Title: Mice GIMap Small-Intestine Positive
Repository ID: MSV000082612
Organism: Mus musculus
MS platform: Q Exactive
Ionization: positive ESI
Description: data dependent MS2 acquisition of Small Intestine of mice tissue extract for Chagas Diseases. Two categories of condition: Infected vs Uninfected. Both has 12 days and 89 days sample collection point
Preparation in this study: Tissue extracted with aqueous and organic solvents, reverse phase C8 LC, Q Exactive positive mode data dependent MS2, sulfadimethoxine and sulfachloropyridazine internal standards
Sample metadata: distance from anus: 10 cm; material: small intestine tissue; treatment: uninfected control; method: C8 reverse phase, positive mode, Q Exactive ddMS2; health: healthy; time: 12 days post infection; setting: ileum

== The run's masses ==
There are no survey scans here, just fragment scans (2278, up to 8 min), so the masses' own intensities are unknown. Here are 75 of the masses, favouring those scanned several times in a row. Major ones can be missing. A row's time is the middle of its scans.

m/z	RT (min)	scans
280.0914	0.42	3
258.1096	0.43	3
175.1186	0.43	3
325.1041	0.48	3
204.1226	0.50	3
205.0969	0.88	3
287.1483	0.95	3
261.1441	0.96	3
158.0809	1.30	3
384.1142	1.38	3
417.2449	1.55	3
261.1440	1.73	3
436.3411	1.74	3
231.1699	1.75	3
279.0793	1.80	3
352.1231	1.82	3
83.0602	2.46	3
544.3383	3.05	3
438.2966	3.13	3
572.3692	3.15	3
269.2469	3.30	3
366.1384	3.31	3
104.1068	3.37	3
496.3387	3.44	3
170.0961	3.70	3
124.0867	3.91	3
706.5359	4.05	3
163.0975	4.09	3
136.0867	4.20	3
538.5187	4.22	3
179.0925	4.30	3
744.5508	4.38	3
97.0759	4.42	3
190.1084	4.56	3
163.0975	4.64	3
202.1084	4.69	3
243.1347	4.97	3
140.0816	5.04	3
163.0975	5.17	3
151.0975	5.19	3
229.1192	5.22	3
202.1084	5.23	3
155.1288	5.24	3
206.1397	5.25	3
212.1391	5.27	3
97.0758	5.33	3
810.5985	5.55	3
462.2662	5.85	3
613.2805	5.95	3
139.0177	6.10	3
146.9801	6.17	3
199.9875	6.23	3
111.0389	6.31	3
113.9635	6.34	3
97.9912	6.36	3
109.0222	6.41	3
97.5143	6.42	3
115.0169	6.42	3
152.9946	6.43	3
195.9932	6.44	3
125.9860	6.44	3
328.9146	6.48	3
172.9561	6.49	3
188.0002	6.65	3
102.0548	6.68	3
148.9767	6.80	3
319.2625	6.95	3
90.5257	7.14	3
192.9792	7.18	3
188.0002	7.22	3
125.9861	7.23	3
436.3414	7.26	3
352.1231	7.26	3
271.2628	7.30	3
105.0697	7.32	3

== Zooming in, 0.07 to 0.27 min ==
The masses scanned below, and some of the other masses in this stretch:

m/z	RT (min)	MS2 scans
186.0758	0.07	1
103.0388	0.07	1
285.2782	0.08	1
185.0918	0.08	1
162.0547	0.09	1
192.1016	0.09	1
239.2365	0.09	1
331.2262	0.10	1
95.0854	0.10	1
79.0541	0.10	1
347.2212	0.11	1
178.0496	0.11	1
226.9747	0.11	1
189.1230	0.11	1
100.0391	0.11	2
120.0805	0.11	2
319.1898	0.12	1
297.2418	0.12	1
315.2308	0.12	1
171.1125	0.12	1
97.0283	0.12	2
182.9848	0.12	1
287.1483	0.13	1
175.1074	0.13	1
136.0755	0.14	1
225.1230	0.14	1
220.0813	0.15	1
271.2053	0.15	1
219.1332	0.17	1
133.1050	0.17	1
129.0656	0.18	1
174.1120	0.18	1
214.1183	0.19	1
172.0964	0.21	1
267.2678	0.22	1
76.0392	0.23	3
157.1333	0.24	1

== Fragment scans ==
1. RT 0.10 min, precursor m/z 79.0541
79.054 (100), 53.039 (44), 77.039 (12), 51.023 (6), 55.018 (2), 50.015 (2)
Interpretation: The ion is C6H7+. Estimated probability 1.00.
Peaks:
  m/z 51.023 C4H3+ (loss of C2H4)
  m/z 53.039 C4H5+ (loss of C2H2)
  m/z 79.054 precursor

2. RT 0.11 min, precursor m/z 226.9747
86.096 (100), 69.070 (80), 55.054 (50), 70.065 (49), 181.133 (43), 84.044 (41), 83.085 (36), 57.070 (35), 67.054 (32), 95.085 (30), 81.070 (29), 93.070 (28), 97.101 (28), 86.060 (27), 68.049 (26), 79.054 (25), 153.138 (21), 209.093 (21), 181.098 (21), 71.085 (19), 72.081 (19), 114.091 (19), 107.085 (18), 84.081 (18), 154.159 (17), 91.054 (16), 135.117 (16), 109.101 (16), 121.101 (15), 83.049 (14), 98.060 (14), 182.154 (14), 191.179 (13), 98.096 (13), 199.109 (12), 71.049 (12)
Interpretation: Unassigned.

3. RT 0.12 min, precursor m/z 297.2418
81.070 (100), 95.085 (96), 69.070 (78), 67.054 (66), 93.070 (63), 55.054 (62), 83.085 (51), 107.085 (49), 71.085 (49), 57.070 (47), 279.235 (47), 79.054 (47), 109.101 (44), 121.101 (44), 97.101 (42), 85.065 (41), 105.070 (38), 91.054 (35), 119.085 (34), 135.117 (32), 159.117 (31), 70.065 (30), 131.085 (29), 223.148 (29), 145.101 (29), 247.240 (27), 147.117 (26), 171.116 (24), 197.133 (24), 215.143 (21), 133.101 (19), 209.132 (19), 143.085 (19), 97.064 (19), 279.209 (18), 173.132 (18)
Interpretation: Small ions: 135.117 C10H15+, 121.101 C9H13+, 109.101 C8H13+, 107.085 C8H11+, 97.101 C7H13+, 97.064 C6H9O+, 95.085 C7H11+, 93.070 C7H9+, 91.054 C7H7+, 85.065 C5H9O+, 83.085 C6H11+, 81.070 C6H9+, 79.054 C6H7+, 71.085 C5H11+, 70.065 C4H8N+, 69.070 C5H9+, 67.054 C5H7+, 57.070 C4H9+, 55.054 C4H7+. Commonly read as 91.054 (benzyl or tropylium), 70.065 (proline immonium), though other structures fit.

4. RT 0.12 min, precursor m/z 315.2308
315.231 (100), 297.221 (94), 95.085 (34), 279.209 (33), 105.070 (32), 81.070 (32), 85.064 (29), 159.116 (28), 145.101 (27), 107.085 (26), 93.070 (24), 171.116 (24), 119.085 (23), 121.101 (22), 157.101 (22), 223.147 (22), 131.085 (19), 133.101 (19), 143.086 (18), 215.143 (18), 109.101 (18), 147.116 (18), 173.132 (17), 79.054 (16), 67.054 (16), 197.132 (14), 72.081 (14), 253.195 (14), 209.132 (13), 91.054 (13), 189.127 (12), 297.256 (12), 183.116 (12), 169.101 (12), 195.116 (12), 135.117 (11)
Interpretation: Precursor loses H2O to 297.221, 2 H2O to 279.209. Small ions: 173.132 C13H17+, 171.116 C13H15+, 169.101 C13H13+, 159.116 C12H15+, 157.101 C12H13+, 147.116 C11H15+, 145.101 C11H13+, 143.086 C11H11+, 135.117 C10H15+, 133.101 C10H13+, 131.085 C10H11+, 121.101 C9H13+, 119.085 C9H11+, 109.101 C8H13+, 107.085 C8H11+, 105.070 C8H9+, 95.085 C7H11+, 93.070 C7H9+, 91.054 C7H7+, 85.064 C5H9O+, 81.070 C6H9+, 79.054 C6H7+, 72.081 C4H10N+, 67.054 C5H7+.

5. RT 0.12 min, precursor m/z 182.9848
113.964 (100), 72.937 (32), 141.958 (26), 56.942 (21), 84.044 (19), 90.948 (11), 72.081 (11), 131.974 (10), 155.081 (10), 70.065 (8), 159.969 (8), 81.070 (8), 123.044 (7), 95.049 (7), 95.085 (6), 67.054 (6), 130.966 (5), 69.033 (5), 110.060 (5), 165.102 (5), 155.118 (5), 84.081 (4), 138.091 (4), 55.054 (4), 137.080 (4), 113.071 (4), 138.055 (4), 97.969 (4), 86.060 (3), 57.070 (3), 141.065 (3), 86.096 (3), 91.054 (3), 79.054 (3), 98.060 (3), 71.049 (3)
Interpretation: Reads as inorganic or metal-containing ion. Estimated probability 0.80.

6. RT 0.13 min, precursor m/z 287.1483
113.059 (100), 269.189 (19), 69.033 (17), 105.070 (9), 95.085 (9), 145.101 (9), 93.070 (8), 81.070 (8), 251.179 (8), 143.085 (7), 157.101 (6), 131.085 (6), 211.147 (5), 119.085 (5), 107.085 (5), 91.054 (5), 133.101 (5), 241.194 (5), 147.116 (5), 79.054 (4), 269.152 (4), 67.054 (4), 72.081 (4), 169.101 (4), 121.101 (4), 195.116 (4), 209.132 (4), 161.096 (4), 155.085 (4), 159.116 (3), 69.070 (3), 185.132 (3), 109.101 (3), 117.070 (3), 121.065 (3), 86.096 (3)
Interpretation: Tentatively C=C(C)C(=O)OCCOCCOCCOC(=O)C(=C)C or a related isomer (C14H22O6, [M+H]+). Estimated probability 0.51.
Peaks:
  m/z 67.054 C5H7+
  m/z 69.033 C4H5O+
  m/z 79.054 C6H7+
  m/z 81.070 C6H9+
  m/z 91.054 C7H7+
  m/z 93.070 C7H9+
  m/z 95.085 C7H11+
  m/z 105.070 C8H9+
  m/z 107.085 C8H11+
  m/z 113.059 C6H9O2+
  m/z 119.085 C9H11+
  m/z 131.085 C10H11+
  m/z 133.101 C10H13+
  m/z 143.085 C11H11+
  m/z 145.101 C11H13+
  m/z 147.116 C11H15+
  m/z 157.101 C12H13+
Chance of each structure for C14H22O6 [M+H]+:
  C=C(C)C(=O)OCCOCCOCCOC(=O)C(=C)C 0.42
  none of these 0.58

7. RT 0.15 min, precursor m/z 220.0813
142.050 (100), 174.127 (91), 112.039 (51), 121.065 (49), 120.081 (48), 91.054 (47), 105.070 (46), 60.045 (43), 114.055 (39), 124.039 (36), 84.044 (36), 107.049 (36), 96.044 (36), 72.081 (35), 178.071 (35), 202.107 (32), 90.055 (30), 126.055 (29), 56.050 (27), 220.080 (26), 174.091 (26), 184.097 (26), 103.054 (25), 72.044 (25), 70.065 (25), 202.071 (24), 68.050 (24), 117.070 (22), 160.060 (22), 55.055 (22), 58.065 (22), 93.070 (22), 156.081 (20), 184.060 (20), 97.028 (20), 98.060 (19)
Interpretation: Tentatively CC(=O)NC1C(=O)OC(CO)C(O)C1O (C8H13NO6, [M+H]+). Estimated probability 0.52.
Peaks:
  m/z 55.055 C4H7+
  m/z 56.050 C3H6N+
  m/z 58.065 C3H8N+
  m/z 60.045 C2H6NO+
  m/z 68.050 C4H6N+
  m/z 70.065 C4H8N+
  m/z 72.044 C3H6NO+
  m/z 72.081 C4H10N+
  m/z 84.044 C4H6NO+
  m/z 90.055 C3H8NO2+
  m/z 91.054 C7H7+
  m/z 93.070 C7H9+
  m/z 96.044 C5H6NO+
  m/z 97.028 C5H5O2+
  m/z 98.060 C5H8NO+
  m/z 107.049 C7H7O+
  m/z 112.039 C5H6NO2+
  m/z 114.055 C5H8NO2+
  m/z 124.039 C6H6NO2+
  m/z 126.055 C6H8NO2+ (loss of C2H6O4)
  m/z 142.050 C6H8NO3+ (loss of C2H6O3)
  m/z 160.060 C6H10NO4+ (loss of C2H4O2)
  m/z 178.071 C6H12NO5+ (loss of C2H2O)
  m/z 184.060 C8H10NO4+ (loss of 2 H2O)
  m/z 202.071 C8H12NO5+ (loss of H2O)
  m/z 220.080 precursor
Chance of each structure for C8H13NO6 [M+H]+:
  CC(=O)NC1C(=O)OC(CO)C(O)C1O 0.52
  CC(=O)NC1C(=O)OC(C(O)CO)C1O 0.04
  none of these 0.44

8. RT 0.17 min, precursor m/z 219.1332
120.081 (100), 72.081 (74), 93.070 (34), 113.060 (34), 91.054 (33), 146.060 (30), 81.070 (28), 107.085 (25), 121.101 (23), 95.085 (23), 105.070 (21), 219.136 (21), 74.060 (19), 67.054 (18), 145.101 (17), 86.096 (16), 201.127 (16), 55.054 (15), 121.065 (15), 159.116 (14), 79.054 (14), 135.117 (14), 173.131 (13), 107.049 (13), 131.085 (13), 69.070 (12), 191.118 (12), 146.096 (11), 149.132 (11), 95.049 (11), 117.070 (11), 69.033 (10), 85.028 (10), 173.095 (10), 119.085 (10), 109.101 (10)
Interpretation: Ion C9H19N2O4+, likely [M+H]+ of C9H18N2O4; structure open. Estimated probability 0.79.
Peaks:
  m/z 55.054 C4H7+
  m/z 67.054 C5H7+
  m/z 69.033 C4H5O+
  m/z 69.070 C5H9+
  m/z 72.081 C4H10N+
  m/z 74.060 C3H8NO+
  m/z 79.054 C6H7+
  m/z 81.070 C6H9+
  m/z 85.028 C4H5O2+
  m/z 86.096 C5H12N+
  m/z 91.054 C7H7+
  m/z 93.070 C7H9+
  m/z 95.049 C6H7O+
  m/z 95.085 C7H11+
  m/z 105.070 C8H9+
  m/z 107.049 C7H7O+
  m/z 107.085 C8H11+
  m/z 109.101 C8H13+
  m/z 113.060 C6H9O2+
  m/z 120.081 C8H10N+
  m/z 121.065 C8H9O+
  m/z 219.136 precursor

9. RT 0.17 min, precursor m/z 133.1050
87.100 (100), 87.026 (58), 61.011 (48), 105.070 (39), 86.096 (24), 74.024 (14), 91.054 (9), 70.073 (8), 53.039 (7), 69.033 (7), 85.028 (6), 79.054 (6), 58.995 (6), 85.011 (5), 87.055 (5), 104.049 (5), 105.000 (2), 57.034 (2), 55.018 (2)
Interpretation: The ion is C6H14NO2+. What was isolated is the M+1 isotope of that ion.

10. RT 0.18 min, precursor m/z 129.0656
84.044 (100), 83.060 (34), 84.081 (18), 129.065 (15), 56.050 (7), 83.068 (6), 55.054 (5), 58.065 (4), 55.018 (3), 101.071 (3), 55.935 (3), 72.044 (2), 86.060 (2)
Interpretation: Likely Glutamine, NC(=O)CCC(N)C(=O)O or a close isomer (C5H10N2O3, [M+H-H2O]+). Estimated probability 0.82.
Peaks:
  m/z 55.054 C4H7+ (loss of CH2N2O2)
  m/z 56.050 C3H6N+ (loss of C2H3NO2)
  m/z 83.060 C4H7N2+ (loss of CH2O2)
  m/z 84.044 C4H6NO+ (loss of CH3NO)
  m/z 129.065 precursor
Chance of each structure for C5H10N2O3 [M+H-H2O]+:
  Glutamine, NC(=O)CCC(N)C(=O)O 0.48
  none of these 0.52

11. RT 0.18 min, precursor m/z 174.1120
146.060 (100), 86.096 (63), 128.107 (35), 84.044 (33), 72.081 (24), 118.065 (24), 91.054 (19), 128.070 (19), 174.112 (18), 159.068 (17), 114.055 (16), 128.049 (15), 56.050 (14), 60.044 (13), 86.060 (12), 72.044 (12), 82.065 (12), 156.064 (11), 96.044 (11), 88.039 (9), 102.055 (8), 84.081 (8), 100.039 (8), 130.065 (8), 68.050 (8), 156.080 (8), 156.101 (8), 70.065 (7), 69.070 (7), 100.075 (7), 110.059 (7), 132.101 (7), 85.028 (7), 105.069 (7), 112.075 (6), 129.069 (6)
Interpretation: Ion C8H16NO3+, likely [M+H]+ of C8H15NO3; structure open. Estimated probability 0.89.
Peaks:
  m/z 56.050 C3H6N+
  m/z 60.044 C2H6NO+
  m/z 68.050 C4H6N+
  m/z 69.070 C5H9+
  m/z 70.065 C4H8N+
  m/z 72.044 C3H6NO+
  m/z 72.081 C4H10N+
  m/z 82.065 C5H8N+ (loss of C3H8O3)
  m/z 84.044 C4H6NO+ (loss of C4H10O2)
  m/z 84.081 C5H10N+ (loss of C3H6O3)
  m/z 85.028 C4H5O2+ (loss of C4H11NO)
  m/z 86.060 C4H8NO+ (loss of C4H8O2)
  m/z 86.096 C5H12N+ (loss of C3H4O3)
  m/z 88.039 C3H6NO2+ (loss of C5H10O)
  m/z 91.054 C7H7+
  m/z 96.044 C5H6NO+
  m/z 100.039 C4H6NO2+ (loss of C4H10O)
  m/z 100.075 C5H10NO+ (loss of C3H6O2)
  m/z 102.055 C4H8NO2+ (loss of C4H8O)
  m/z 110.059 C6H8NO+
  m/z 112.075 C6H10NO+ (loss of C2H6O2)
  m/z 114.055 C5H8NO2+ (loss of C3H8O)
  m/z 128.070 C6H10NO2+ (loss of C2H6O)
  m/z 128.107 C7H14NO+ (loss of CH2O2)
  m/z 132.101 C6H14NO2+ (loss of C2H2O)
  m/z 174.112 precursor
Chance of each structure for C8H15NO3 [M+H]+:
  N-acetyl-l-leucine, CC(=O)NC(CC(C)C)C(=O)O 0.36
  N-Acetyl-allo-isoleucine, CCC(C)C(NC(C)=O)C(=O)O 0.07
  N-acetyl-d-norleucine, CCCCC(NC(C)=O)C(=O)O 0.04
  none of these 0.53

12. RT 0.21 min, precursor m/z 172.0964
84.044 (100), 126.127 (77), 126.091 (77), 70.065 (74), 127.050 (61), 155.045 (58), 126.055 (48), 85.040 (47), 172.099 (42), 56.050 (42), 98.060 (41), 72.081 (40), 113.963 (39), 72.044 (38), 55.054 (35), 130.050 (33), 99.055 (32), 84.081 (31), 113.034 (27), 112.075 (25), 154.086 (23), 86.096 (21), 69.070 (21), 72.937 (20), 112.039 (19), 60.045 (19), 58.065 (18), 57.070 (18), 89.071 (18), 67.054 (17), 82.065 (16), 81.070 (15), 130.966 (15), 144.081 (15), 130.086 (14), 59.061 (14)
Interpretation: Ion C8H14NO3+, likely [M+H]+ of C8H13NO3; structure open. Estimated probability 0.75.
Peaks:
  m/z 55.054 C4H7+
  m/z 56.050 C3H6N+
  m/z 57.070 C4H9+
  m/z 58.065 C3H8N+
  m/z 60.045 C2H6NO+
  m/z 67.054 C5H7+
  m/z 69.070 C5H9+
  m/z 70.065 C4H8N+
  m/z 72.044 C3H6NO+
  m/z 72.081 C4H10N+
  m/z 81.070 C6H9+ (loss of C2H5NO3)
  m/z 82.065 C5H8N+ (loss of C3H6O3)
  m/z 84.044 C4H6NO+ (loss of C4H8O2)
  m/z 84.081 C5H10N+ (loss of C3H4O3)
  m/z 86.096 C5H12N+ (loss of C3H2O3)
  m/z 98.060 C5H8NO+ (loss of C3H6O2)
  m/z 112.039 C5H6NO2+ (loss of C3H8O)
  m/z 112.075 C6H10NO+ (loss of C2H4O2)
  m/z 126.055 C6H8NO2+ (loss of C2H6O)
  m/z 126.091 C7H12NO+ (loss of CH2O2)
  m/z 130.050 C5H8NO3+ (loss of C3H6)
  m/z 130.086 C6H12NO2+ (loss of C2H2O)
  m/z 154.086 C8H12NO2+ (loss of H2O)

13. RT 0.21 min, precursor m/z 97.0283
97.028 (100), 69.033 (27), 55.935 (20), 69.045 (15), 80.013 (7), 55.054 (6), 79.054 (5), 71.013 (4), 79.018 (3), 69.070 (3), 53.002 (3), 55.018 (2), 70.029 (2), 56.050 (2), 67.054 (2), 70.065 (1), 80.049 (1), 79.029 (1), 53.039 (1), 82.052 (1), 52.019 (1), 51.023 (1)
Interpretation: Ion C5H5O2+, likely [M+H]+ of C5H4O2; structure open.

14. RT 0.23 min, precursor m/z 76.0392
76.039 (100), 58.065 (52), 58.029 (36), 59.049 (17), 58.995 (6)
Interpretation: Ion C2H6NO2+, likely [M+H]+ of C2H5NO2; structure open.

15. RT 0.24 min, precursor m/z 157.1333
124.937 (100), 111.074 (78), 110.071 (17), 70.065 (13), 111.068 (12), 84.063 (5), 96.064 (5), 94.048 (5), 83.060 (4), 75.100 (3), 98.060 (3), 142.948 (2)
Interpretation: Ion formula probably C8H17N2O+. This scan alone may not settle the call. Much of the strong signal is not assigned to this ion.

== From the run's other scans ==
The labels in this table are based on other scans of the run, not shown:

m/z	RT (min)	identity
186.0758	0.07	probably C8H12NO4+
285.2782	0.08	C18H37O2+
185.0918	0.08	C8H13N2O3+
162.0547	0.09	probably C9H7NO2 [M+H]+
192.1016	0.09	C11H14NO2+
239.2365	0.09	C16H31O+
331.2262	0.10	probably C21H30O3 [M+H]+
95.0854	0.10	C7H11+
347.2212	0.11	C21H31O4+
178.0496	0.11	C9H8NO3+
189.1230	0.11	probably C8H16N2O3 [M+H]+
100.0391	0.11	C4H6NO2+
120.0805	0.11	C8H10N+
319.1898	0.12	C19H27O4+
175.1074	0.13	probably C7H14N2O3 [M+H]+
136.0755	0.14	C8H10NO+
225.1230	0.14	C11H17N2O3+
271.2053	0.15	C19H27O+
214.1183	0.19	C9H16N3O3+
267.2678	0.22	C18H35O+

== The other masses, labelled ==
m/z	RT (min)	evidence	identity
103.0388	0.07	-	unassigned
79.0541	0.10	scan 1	C6H7+
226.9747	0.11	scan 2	unassigned
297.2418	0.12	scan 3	unassigned
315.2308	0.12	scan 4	unassigned
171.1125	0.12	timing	probably [M+H-H2O]+ of the molecule that gives 189.1230 (C8H16N2O3)
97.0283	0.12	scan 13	probably C5H4O2 [M+H]+
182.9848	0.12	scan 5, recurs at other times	probably an inorganic or metal-containing ion (perhaps background, or a peak's tail)
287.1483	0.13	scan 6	tentatively C=C(C)C(=O)OCCOCCOCCOC(=O)C(=C)C or an isomer, C14H22O6 [M+H]+, usually a lab contaminant
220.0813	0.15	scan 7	tentatively CC(=O)NC1C(=O)OC(CO)C(O)C1O, C8H13NO6 [M+H]+
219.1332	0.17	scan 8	probably C9H18N2O4 [M+H]+
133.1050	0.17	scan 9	perhaps an isotope peak of C6H14NO2+
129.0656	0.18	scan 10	likely Glutamine or an isomer, C5H10N2O3 [M+H-H2O]+
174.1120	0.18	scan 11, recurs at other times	probably C8H15NO3 [M+H]+ (perhaps background, or a peak's tail)
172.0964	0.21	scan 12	probably C8H13NO3 [M+H]+
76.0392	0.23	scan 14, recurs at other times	probably C2H5NO2 [M+H]+ (perhaps background, or a peak's tail)
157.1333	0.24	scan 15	tentatively C8H17N2O+ (the spectrum may be mixed)

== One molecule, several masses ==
- At 0.11 min, 2 masses probably come from one molecule, C8H16N2O3: 189.1230 [M+H]+ and 171.1125 [M+H-H2O]+.